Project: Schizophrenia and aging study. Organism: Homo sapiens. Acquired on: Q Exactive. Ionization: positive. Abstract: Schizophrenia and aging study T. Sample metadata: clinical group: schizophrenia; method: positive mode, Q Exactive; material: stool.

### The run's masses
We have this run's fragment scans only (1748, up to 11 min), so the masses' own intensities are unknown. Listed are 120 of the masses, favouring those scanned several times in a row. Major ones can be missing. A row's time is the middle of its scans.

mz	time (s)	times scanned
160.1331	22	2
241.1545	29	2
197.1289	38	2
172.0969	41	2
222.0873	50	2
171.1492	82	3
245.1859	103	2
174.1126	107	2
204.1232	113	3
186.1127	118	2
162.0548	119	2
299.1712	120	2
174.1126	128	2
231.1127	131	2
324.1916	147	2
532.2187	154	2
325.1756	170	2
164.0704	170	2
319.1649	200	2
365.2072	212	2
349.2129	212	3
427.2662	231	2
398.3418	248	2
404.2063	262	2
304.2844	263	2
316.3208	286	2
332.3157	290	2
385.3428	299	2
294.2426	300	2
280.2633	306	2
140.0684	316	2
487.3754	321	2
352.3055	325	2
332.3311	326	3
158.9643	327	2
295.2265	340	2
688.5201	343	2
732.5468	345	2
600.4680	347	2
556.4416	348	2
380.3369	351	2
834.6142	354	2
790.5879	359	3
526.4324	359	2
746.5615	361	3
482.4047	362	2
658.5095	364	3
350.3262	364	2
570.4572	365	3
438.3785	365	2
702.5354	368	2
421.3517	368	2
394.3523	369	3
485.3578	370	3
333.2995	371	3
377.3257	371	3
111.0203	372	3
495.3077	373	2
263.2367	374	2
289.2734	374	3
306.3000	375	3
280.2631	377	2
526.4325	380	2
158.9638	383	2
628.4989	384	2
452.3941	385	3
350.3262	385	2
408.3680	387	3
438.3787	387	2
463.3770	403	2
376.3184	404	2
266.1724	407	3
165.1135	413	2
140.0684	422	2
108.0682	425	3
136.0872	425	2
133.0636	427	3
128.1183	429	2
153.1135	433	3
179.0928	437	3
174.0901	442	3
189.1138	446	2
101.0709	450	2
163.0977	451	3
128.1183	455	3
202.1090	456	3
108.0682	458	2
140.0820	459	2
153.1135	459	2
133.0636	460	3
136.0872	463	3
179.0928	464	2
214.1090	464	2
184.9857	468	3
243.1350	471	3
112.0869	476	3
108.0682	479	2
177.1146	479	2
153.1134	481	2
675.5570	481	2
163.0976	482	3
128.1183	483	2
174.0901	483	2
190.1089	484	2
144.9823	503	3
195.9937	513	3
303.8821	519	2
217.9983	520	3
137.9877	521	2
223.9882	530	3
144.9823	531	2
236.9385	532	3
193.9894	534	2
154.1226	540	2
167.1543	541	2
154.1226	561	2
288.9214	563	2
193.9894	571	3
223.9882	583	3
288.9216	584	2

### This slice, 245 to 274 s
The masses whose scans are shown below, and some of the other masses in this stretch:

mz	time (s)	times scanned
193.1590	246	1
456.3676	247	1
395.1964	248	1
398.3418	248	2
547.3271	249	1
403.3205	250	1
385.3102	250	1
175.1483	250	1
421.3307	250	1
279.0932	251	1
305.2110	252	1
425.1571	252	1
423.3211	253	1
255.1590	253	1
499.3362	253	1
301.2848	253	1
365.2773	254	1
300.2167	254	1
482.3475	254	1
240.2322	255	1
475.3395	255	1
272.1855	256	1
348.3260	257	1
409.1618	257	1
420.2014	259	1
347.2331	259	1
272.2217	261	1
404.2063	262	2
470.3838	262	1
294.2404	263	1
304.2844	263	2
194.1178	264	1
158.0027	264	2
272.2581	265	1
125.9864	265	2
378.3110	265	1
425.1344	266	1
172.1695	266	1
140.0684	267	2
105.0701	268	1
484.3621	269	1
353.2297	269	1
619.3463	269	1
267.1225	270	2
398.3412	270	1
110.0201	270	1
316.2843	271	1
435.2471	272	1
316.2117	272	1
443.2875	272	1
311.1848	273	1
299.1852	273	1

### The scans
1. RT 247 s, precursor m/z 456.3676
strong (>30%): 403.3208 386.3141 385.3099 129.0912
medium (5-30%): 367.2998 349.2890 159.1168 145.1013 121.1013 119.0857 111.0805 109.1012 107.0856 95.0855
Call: Tentatively CC(O)C(O)CCC(C)C1CCC2C3C(O)CC4CC(O)CCC4(C)C3CC(O)C12C or a related isomer (C26H46O5, [M+NH4]+). Estimated probability 0.52. Class: Steroids and steroid derivatives.
Peaks: 95.0855 C7H11+ | 107.0856 C8H11+ | 109.1012 C8H13+ | 111.0805 C7H11O+ | 119.0857 C9H11+ | 121.1013 C9H13+ | 129.0912 C7H13O2+ | 145.1013 C11H13+ | 159.1168 C12H15+ | 367.2998 C26H39O+ | 385.3099 C26H41O2+ | 403.3208 C26H43O3+ (loss of 2 H2O + NH3)
Structure candidates for C26H46O5 [M+NH4]+, most likely first: CC(O)C(O)CCC(C)C1CCC2C3C(O)CC4CC(O)CCC4(C)C3CC(O)C12C 22% | CC(CCC(O)CCO)C1CCC2C3C(O)CC4CC(O)CCC4(C)C3CC(O)C12C 13% | not listed 65%

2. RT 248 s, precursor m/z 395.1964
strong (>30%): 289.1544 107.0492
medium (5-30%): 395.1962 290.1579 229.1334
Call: Ion C23H27N2O4+, likely [M+H]+ of C23H26N2O4; structure open. Estimated probability 0.98.
Peaks: 107.0492 C7H7O+ | 229.1334 C14H17N2O+ | 289.1544 C16H21N2O3+ | 395.1962 precursor

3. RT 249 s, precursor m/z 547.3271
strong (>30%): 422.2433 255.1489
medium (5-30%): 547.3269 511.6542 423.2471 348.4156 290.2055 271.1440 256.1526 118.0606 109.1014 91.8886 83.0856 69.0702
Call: Ion C32H43N4O4+, likely [M+H]+ of C32H42N4O4; structure open. Estimated probability 0.76.
Peaks: 69.0702 C5H9+ | 83.0856 C6H11+ | 109.1014 C8H13+ | 118.0606 C3H8N3O2+ | 255.1489 C16H19N2O+ | 271.1440 C16H19N2O2+ | 422.2433 C25H32N3O3+ | 547.3269 precursor

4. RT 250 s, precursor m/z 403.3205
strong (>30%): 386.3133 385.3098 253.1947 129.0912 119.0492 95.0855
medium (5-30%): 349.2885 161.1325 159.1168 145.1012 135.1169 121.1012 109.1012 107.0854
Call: Elutes with scan 1, and the two masses fit one molecule, C26H46O5, as [M+NH4]+ there and [M+H-2H2O]+ here. So this ion is probably C26H43O3+.
Peaks: 95.0855 C7H11+ | 107.0854 C8H11+ | 109.1012 C8H13+ | 119.0492 C8H7O+ | 121.1012 C9H13+ | 129.0912 C7H13O2+ | 135.1169 C10H15+ | 145.1012 C11H13+ | 159.1168 C12H15+ | 161.1325 C12H17+ | 349.2885 C26H37+ (loss of 3 H2O) | 385.3098 C26H41O2+ (loss of H2O)

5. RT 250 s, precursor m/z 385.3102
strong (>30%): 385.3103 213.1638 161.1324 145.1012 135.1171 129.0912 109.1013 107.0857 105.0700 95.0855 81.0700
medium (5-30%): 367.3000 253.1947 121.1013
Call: Composition C26H41O2+; not identified further. Estimated probability 1.00. Class: Steroids and steroid derivatives.
Peaks: 81.0700 C6H9+ | 95.0855 C7H11+ | 105.0700 C8H9+ | 107.0857 C8H11+ | 109.1013 C8H13+ | 121.1013 C9H13+ | 129.0912 C7H13O2+ | 135.1171 C10H15+ | 145.1012 C11H13+ | 161.1324 C12H17+ | 213.1638 C16H21+ | 253.1947 C19H25+ | 367.3000 C26H39O+ (loss of H2O) | 385.3103 precursor

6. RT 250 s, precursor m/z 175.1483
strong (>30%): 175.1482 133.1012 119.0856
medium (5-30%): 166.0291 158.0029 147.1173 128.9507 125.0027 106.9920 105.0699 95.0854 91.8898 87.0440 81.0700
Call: Composition C13H19+; not identified further. Possibly formed in the source.

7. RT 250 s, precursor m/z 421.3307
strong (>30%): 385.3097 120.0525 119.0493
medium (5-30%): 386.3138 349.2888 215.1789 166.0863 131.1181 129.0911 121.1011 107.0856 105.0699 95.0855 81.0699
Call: Ion C26H45O4+, likely [M+H]+ of C26H44O4; structure open. Estimated probability 0.85.
Peaks: 81.0699 C6H9+ | 95.0855 C7H11+ | 105.0699 C8H9+ | 107.0856 C8H11+ | 119.0493 C8H7O+ | 121.1011 C9H13+ | 129.0911 C7H13O2+ | 215.1789 C16H23+ | 349.2888 C26H37+ | 385.3097 C26H41O2+ (loss of 2 H2O)
Structure candidates for C26H44O4 [M+H]+, most likely first: Obeticholic acid, CCC1C(O)C2C3CCC(C(C)CCC(=O)O)C3(C)CCC2C2(C)CCC(O)CC12 17% | Dihomodeoxycholic acid, CC(CCCCC(=O)O)C1CCC2C3CCC4CC(O)CCC4(C)C3CC(O)C12C 8% | Dihomoursodeoxycholic acid, CC(CCCCC(=O)O)C1CCC2C3C(O)CC4CC(O)CCC4(C)C3CCC12C 7% | CCC1C(O)C2C3CCC(C(C)CCC(=O)O)C3C(C)CC2C2(C)CCC(O)CC12 6% | Dihomohyodeoxycholic acid, CC(CCCCC(=O)O)C1CCC2C3CC(O)C4CC(O)CCC4(C)C3CCC12C 4% | not listed 58%

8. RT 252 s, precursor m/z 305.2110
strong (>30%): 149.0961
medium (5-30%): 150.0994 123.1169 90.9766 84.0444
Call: Ion C19H29O3+, likely [M+H]+ of C19H28O3; structure open. Estimated probability 0.95.
Peaks: 123.1169 C9H15+ | 149.0961 C10H13O+
Structure candidates for C19H28O3 [M+H]+, most likely first: Cc1cc(C)c2c(c1C)OC(C)(CCCC(C)C(=O)O)CC2 (in silico) 15% | not listed 85%

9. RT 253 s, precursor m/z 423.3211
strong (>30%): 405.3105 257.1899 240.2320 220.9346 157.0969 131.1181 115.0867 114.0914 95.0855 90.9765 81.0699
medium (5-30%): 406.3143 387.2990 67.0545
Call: Ion C24H43N2O4+, likely [M+H]+ of C24H42N2O4; structure open. Estimated probability 0.86.
Peaks: 67.0545 C5H7+ | 81.0699 C6H9+ | 95.0855 C7H11+ | 114.0914 C6H12NO+ | 115.0867 C5H11N2O+ | 131.1181 C6H15N2O+ | 157.0969 C7H13N2O2+ | 240.2320 C15H30NO+ | 405.3105 C24H41N2O3+ (loss of H2O)

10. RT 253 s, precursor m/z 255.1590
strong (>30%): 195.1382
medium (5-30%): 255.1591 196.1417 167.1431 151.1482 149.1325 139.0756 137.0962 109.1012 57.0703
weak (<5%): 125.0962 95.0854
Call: Composition C14H23O4+; not identified further. Estimated probability 0.99.
Peaks: 57.0703 C4H9+ | 95.0854 C7H11+ | 109.1012 C8H13+ | 125.0962 C8H13O+ | 137.0962 C9H13O+ | 139.0756 C8H11O2+ | 149.1325 C11H17+ | 151.1482 C11H19+ | 167.1431 C11H19O+ (loss of C3H4O3) | 195.1382 C12H19O2+ (loss of C2H4O2) | 255.1591 precursor

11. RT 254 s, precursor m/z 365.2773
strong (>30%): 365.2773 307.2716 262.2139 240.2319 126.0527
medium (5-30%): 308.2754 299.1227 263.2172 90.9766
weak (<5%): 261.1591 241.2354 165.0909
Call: Lauramidopropyl betaine, CCCCCCCCCCCC(=O)NCCC[N+](C)(C)CC(=O)[O-] or a close isomer (C19H38N2O3, [M+Na]+). Estimated probability 0.90.
Peaks: 126.0527 C4H9NNaO2+ | 165.0909 C10H13O2+ | 240.2319 C15H30NO+ | 262.2139 C15H29NNaO+ | 307.2716 C17H36N2NaO+ (loss of C2H2O2) | 365.2773 precursor

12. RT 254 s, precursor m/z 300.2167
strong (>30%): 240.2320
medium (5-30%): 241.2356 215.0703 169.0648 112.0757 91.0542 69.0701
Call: Best ion formula, uncertain: C16H30NO4+. Estimated probability 0.64.
Peaks: 69.0701 C5H9+ | 91.0542 C7H7+

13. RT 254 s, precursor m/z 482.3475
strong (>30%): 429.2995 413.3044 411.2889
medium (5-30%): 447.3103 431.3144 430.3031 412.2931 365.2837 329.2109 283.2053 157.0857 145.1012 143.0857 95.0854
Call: Ion C27H48NO6+, likely [M+NH4]+ of C27H44O6; structure open. Estimated probability 0.98. Class: Steroids and steroid derivatives.
Peaks: 95.0854 C7H11+ | 143.0857 C11H11+ | 145.1012 C11H13+ | 157.0857 C8H13O3+ | 365.2837 C26H37O+ | 411.2889 C27H39O3+ | 429.2995 C27H41O4+ (loss of 2 H2O + NH3) | 447.3103 C27H43O5+ (loss of H2O + NH3)

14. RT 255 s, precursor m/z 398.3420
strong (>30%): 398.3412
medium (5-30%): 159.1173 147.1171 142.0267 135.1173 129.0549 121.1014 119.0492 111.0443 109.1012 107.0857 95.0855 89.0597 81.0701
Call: Best ion formula, uncertain: C27H44NO+. Estimated probability 0.68.
Peaks: 81.0701 C6H9+ | 95.0855 C7H11+ | 107.0857 C8H11+ | 109.1012 C8H13+ | 119.0492 C8H7O+ | 121.1014 C9H13+ | 135.1173 C10H15+ | 147.1171 C11H15+ | 159.1173 C12H15+ | 398.3412 precursor
Structure candidates for C27H43NO [M+H]+, most likely first: Solanidine, CC1CCC2C(C)C3C(CC4C5CC=C6CC(O)CCC6(C)C5CCC43C)N2C1 26% | CCC1C=C2CC(OC)CCC2(C)C2CCC3(C)C(C4CCNCC4)=CCC3C12 3% | CCC1=C(C2CCNC2)C2(C)CCC3C(C(CC)C=C4CC(O)CCC43C)C2C1 3% | not listed 68%

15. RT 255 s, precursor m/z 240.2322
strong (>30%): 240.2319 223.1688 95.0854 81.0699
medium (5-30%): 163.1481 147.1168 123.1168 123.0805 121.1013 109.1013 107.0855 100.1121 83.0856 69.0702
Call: Composition C15H30NO+; not identified further. Estimated probability 0.99.
Peaks: 69.0702 C5H9+ | 81.0699 C6H9+ | 83.0856 C6H11+ | 95.0854 C7H11+ | 100.1121 C6H14N+ | 107.0855 C8H11+ | 109.1013 C8H13+ | 121.1013 C9H13+ | 123.0805 C8H11O+ | 123.1168 C9H15+ | 163.1481 C12H19+ | 240.2319 precursor

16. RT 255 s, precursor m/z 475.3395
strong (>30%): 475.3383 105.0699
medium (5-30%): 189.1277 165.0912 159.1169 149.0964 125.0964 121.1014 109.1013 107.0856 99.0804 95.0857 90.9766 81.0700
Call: By mass alone: 165.0912 C10H13O2+, 159.1169 C12H15+, 149.0964 C10H13O+, 125.0964 C8H13O+, 121.1014 C9H13+, 109.1013 C8H13+, 107.0856 C8H11+, 105.0699 C8H9+, 99.0804 C6H11O+, 95.0857 C7H11+, 81.0700 C6H9+. Formula: undetermined. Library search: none.

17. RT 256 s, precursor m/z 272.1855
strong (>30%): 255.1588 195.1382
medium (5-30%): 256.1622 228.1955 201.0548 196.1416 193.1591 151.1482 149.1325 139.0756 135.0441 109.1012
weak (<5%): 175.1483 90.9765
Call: Composition C14H26NO4+; not identified further. Estimated probability 1.00.
Peaks: 109.1012 C8H13+ | 135.0441 C8H7O2+ | 139.0756 C8H11O2+ | 149.1325 C11H17+ | 151.1482 C11H19+ | 175.1483 C13H19+ | 193.1591 C13H21O+ (loss of CH5NO3) | 195.1382 C12H19O2+ (loss of C2H7NO2) | 228.1955 C13H26NO2+ (loss of CO2) | 255.1588 C14H23O4+ (loss of NH3)

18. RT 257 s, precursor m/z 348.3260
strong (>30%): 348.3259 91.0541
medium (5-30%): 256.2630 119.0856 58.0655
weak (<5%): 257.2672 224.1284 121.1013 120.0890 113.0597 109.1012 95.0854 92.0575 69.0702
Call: Ion C23H42NO+, likely [M]+ of C23H42NO; structure open. Estimated probability 0.90. Class: Benzene and substituted derivatives.
Peaks: 58.0655 C3H8N+ | 69.0702 C5H9+ | 91.0541 C7H7+ | 95.0854 C7H11+ | 109.1012 C8H13+ | 119.0856 C9H11+ | 121.1013 C9H13+ | 256.2630 C16H34NO+ (loss of C7H8) | 348.3259 precursor
Structure candidates for C23H42NO [M]+, most likely first: C[N+](C)(CCCCCCCCCCCCCCO)Cc1ccccc1 (in silico) 20% | not listed 80%

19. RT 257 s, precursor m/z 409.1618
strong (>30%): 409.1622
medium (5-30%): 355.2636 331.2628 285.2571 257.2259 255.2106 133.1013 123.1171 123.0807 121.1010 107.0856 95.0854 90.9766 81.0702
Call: Best ion formula, uncertain: C22H26NaO6+.

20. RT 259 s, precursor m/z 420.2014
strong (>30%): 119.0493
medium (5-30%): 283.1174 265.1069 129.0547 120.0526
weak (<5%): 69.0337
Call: Ion C22H30NO7+, likely [M+NH4]+ of C22H26O7; structure open. Estimated probability 0.98. Class: Benzene and substituted derivatives.
Peaks: 69.0337 C4H5O+ | 119.0493 C8H7O+ | 129.0547 C6H9O3+ | 265.1069 C14H17O5+ | 283.1174 C14H19O6+

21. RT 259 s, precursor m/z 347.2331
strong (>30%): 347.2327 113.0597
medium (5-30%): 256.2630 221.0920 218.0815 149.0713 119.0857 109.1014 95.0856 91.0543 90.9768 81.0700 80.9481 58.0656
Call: Best ion formula, uncertain: C20H31N2O3+. Estimated probability 0.59.
Peaks: 58.0656 C3H8N+ | 81.0700 C6H9+ | 91.0543 C7H7+ | 95.0856 C7H11+ | 109.1014 C8H13+ | 113.0597 C6H9O2+ | 119.0857 C9H11+ | 149.0713 C8H9N2O+ | 218.0815 C12H12NO3+ | 221.0920 C11H13N2O3+ | 347.2327 precursor
Structure candidates for C20H27NO3 [M+NH4]+, most likely first: Trilostane, CC12CCC3C(CCC45OC4C(=O)C(C#N)CC35C)C1CCC2O 14% | not listed 86%

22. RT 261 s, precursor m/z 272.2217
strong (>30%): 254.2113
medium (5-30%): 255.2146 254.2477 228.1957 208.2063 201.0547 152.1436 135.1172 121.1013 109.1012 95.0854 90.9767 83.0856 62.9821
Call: Ion C15H30NO3+, likely [M+H]+ of C15H29NO3; structure open. Estimated probability 0.80.
Peaks: 83.0856 C6H11+ | 95.0854 C7H11+ | 109.1012 C8H13+ | 121.1013 C9H13+ | 135.1172 C10H15+ | 152.1436 C10H18N+ | 208.2063 C14H26N+ (loss of CH2O2 + H2O) | 228.1957 C13H26NO2+ (loss of C2H4O) | 254.2113 C15H28NO2+ (loss of H2O)

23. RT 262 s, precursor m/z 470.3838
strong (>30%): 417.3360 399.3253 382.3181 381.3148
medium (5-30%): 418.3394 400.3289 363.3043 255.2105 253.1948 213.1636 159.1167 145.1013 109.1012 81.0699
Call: Ion C27H52NO5+, likely [M+NH4]+ of C27H48O5; structure open. Estimated probability 0.99. Class: Steroids and steroid derivatives.
Peaks: 81.0699 C6H9+ | 109.1012 C8H13+ | 145.1013 C11H13+ | 159.1167 C12H15+ | 213.1636 C16H21+ | 253.1948 C19H25+ | 255.2105 C19H27+ | 381.3148 C27H41O+ | 399.3253 C27H43O2+ | 417.3360 C27H45O3+ (loss of 2 H2O + NH3)
Structure candidates for C27H48O5 [M+NH4]+, most likely first: 5beta-Bufol, CC(CCCC(C)(O)CO)C1CCC2C3C(O)CC4CC(O)CCC4(C)C3CC(O)C12C 14% | 5b-Cholestane-3a,7a,12a,24,25-pentol, CC(CCC(O)C(C)(C)O)C1CCC2C3C(O)CC4CC(O)CCC4(C)C3CC(O)C12C 8% | 5b-Cholestane-3a,7a,12a,23R,25-pentol, CC(CC(O)CC(C)(C)O)C1CCC2C3C(O)CC4CC(O)CCC4(C)C3CC(O)C12C 5% | 5beta-cholestane-3alpha,7alpha,12alpha,24,26-pentol, CC(CO)C(O)CCC(C)C1CCC2C3C(O)CC4CC(O)CCC4(C)C3CC(O)C12C 4% | not listed 69%

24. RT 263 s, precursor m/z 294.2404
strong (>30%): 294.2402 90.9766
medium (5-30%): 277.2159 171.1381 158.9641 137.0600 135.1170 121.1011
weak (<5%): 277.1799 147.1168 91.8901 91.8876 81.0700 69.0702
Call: Composition C16H33NNaO2+; not identified further. Another ion of the same compound would help confirm this.

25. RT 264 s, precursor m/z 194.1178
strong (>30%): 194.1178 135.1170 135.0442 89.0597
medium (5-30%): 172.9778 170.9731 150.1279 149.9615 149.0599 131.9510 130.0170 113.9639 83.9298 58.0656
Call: Best ion formula, uncertain: C11H16NO2+. This scan alone may not settle the call. Estimated probability 0.74.
Peaks: 58.0656 C3H8N+ | 135.0442 C8H7O2+ (loss of C3H9N) | 135.1170 C10H15+ (loss of CHNO2) | 149.0599 C9H9O2+ (loss of C2H7N) | 150.1279 C10H16N+ (loss of CO2) | 194.1178 precursor

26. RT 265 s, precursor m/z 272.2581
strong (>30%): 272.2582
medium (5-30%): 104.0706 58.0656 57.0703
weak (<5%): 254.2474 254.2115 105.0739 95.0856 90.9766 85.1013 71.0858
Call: Likely 2-(Dodecyldimethylammonio)acetate, CCCCCCCCCCCC[N+](C)(C)CC(=O)[O-] or a close isomer (C16H33NO2, [M+H]+). Estimated probability 0.81.
Peaks: 57.0703 C4H9+ | 58.0656 C3H8N+ | 71.0858 C5H11+ | 85.1013 C6H13+ | 95.0856 C7H11+ | 104.0706 C4H10NO2+ | 254.2474 C16H32NO+ (loss of H2O) | 272.2582 precursor

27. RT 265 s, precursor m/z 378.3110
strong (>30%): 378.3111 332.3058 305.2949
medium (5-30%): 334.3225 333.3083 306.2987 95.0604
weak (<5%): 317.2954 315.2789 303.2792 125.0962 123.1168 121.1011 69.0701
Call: Ion C22H40N3O2+, likely [M+H]+ of C22H39N3O2; structure open. Estimated probability 0.94. Class: Carboxylic acids and derivatives.
Peaks: 69.0701 C5H9+ | 95.0604 C5H7N2+ | 121.1011 C9H13+ | 123.1168 C9H15+ | 125.0962 C8H13O+ | 303.2792 C20H35N2+ (loss of C2H5NO2) | 305.2949 C20H37N2+ (loss of C2H3NO2) | 315.2789 C21H35N2+ (loss of CH5NO2) | 317.2954 C21H37N2+ (loss of CH3NO2) | 332.3058 C21H38N3+ (loss of CH2O2) | 334.3225 C21H40N3+ (loss of CO2) | 378.3111 precursor
Structure candidates for C22H39N3O2 [M+H]+, most likely first: CCCCCCCCCCCCCCCC1NC(C(=O)O)Cc2[nH]cnc21 (in silico) 19% | not listed 81%

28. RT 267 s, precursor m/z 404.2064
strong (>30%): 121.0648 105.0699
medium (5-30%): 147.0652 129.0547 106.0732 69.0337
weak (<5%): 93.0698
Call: Ion C22H30NO6+, likely [M+NH4]+ of C22H26O6; structure open. Estimated probability 0.98.
Peaks: 69.0337 C4H5O+ | 93.0698 C7H9+ | 105.0699 C8H9+ | 121.0648 C8H9O+ | 129.0547 C6H9O3+ | 147.0652 C6H11O4+
Structure candidates for C22H26O6 [M+NH4]+, most likely first: Cc1ccc(C2OC3COC(c4ccc(C)cc4)OC3C(C(O)CO)O2)cc1 47% | Cc1ccc(C2OCC(C(O)C(O)C3COC(c4ccc(C)cc4)O3)O2)cc1 9% | Cc1ccccc1C1OC2COC(c3ccccc3C)OC2C(C(O)CO)O1 4% | Cc1ccc(C2OCC(C3OC(c4ccc(C)cc4)OC3C(O)CO)O2)cc1 3% | not listed 37%

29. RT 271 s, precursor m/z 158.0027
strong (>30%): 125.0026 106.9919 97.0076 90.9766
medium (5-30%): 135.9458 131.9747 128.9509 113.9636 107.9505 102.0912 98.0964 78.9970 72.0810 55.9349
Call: Formula: undetermined. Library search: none.

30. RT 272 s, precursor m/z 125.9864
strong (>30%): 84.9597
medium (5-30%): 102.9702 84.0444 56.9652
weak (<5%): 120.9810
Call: Probably not a sample metabolite as such: calcium adduct ion, CaC3H4NO2+. Estimated probability 0.65.

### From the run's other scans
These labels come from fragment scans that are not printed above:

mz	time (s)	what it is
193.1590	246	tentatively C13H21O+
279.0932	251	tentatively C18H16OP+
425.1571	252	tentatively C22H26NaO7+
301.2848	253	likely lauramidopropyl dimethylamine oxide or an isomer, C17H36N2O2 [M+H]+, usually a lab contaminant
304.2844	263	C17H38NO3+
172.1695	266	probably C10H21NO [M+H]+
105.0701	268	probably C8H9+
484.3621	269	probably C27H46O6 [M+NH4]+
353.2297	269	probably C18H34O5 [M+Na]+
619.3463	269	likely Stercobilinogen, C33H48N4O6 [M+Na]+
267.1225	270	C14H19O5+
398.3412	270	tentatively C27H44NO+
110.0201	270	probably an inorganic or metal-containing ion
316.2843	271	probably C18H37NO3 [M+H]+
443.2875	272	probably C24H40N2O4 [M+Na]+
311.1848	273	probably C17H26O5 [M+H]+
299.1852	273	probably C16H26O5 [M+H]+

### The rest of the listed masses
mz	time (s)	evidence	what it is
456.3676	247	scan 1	tentatively CC(O)C(O)CCC(C)C1CCC2C3C(O)CC4CC(O)CCC4(C)C3CC(O)C12C or an isomer, C26H46O5 [M+NH4]+
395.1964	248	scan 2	probably C23H26N2O4 [M+H]+
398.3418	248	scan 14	tentatively C27H44NO+
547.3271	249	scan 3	probably C32H42N4O4 [M+H]+
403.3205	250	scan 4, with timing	probably [M+H-2H2O]+ of the molecule that gives 456.3676 (C26H46O5)
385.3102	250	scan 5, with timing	probably [M+H-2H2O]+ of the molecule that gives 421.3307 (C26H44O4)
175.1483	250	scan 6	probably C13H19+
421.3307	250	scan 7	probably C26H44O4 [M+H]+
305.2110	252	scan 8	probably C19H28O3 [M+H]+
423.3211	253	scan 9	probably C24H42N2O4 [M+H]+
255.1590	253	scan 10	C14H23O4+
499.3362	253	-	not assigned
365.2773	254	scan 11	Lauramidopropyl betaine or an isomer, C19H38N2O3 [M+Na]+, usually a lab contaminant
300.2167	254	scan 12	tentatively C16H30NO4+
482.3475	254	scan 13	probably C27H44O6 [M+NH4]+
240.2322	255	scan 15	C15H30NO+
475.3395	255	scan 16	not assigned
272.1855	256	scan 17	C14H26NO4+
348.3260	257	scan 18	probably C23H42NO [M]+
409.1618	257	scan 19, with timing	probably [M+Na]+ of the molecule that gives 404.2063 (C22H26O6)
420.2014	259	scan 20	probably C22H26O7 [M+NH4]+
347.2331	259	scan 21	tentatively C20H31N2O3+
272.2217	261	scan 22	probably C15H29NO3 [M+H]+
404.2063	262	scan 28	probably C22H26O6 [M+NH4]+
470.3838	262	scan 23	probably C27H48O5 [M+NH4]+
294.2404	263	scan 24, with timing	probably [M+Na]+ of the molecule that gives 272.2581 (likely 2-(Dodecyldimethylammonio)acetate or an isomer), usually a lab contaminant
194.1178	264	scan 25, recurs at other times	tentatively C11H16NO2+ (perhaps background, or a peak's tail)
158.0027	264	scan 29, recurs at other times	not assigned (perhaps background, or a peak's tail)
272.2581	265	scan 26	likely 2-(Dodecyldimethylammonio)acetate or an isomer, C16H33NO2 [M+H]+, usually a lab contaminant
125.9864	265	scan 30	probably a calcium adduct ion
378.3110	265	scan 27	probably C22H39N3O2 [M+H]+
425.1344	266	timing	probably [M+K]+ of the molecule that gives 404.2063 (C22H26O6)
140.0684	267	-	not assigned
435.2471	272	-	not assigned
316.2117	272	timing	probably [M+NH4]+ of the molecule that gives 299.1852 (C16H26O5)

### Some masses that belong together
- At 247 s, 2 masses probably come from one molecule, tentatively CC(O)C(O)CCC(C)C1CCC2C3C(O)CC4CC(O)CCC4(C)C3CC(O)C12C or an isomer (C26H46O5): 456.3676 [M+NH4]+ and 403.3205 [M+H-2H2O]+.
- At 250 s, 2 masses probably come from one molecule, C26H44O4: 421.3307 [M+H]+ and 385.3102 [M+H-2H2O]+.
- At 262 s, 3 masses probably come from one molecule, C22H26O6: 404.2063 [M+NH4]+, 409.1618 [M+Na]+ and 425.1344 [M+K]+.
- At 265 s, 2 masses probably come from one molecule, likely 2-(Dodecyldimethylammonio)acetate or an isomer (C16H33NO2), usually a lab contaminant: 272.2581 [M+H]+ and 294.2404 [M+Na]+.
- At 273 s, 2 masses probably come from one molecule, C16H26O5: 299.1852 [M+H]+ and 316.2117 [M+NH4]+.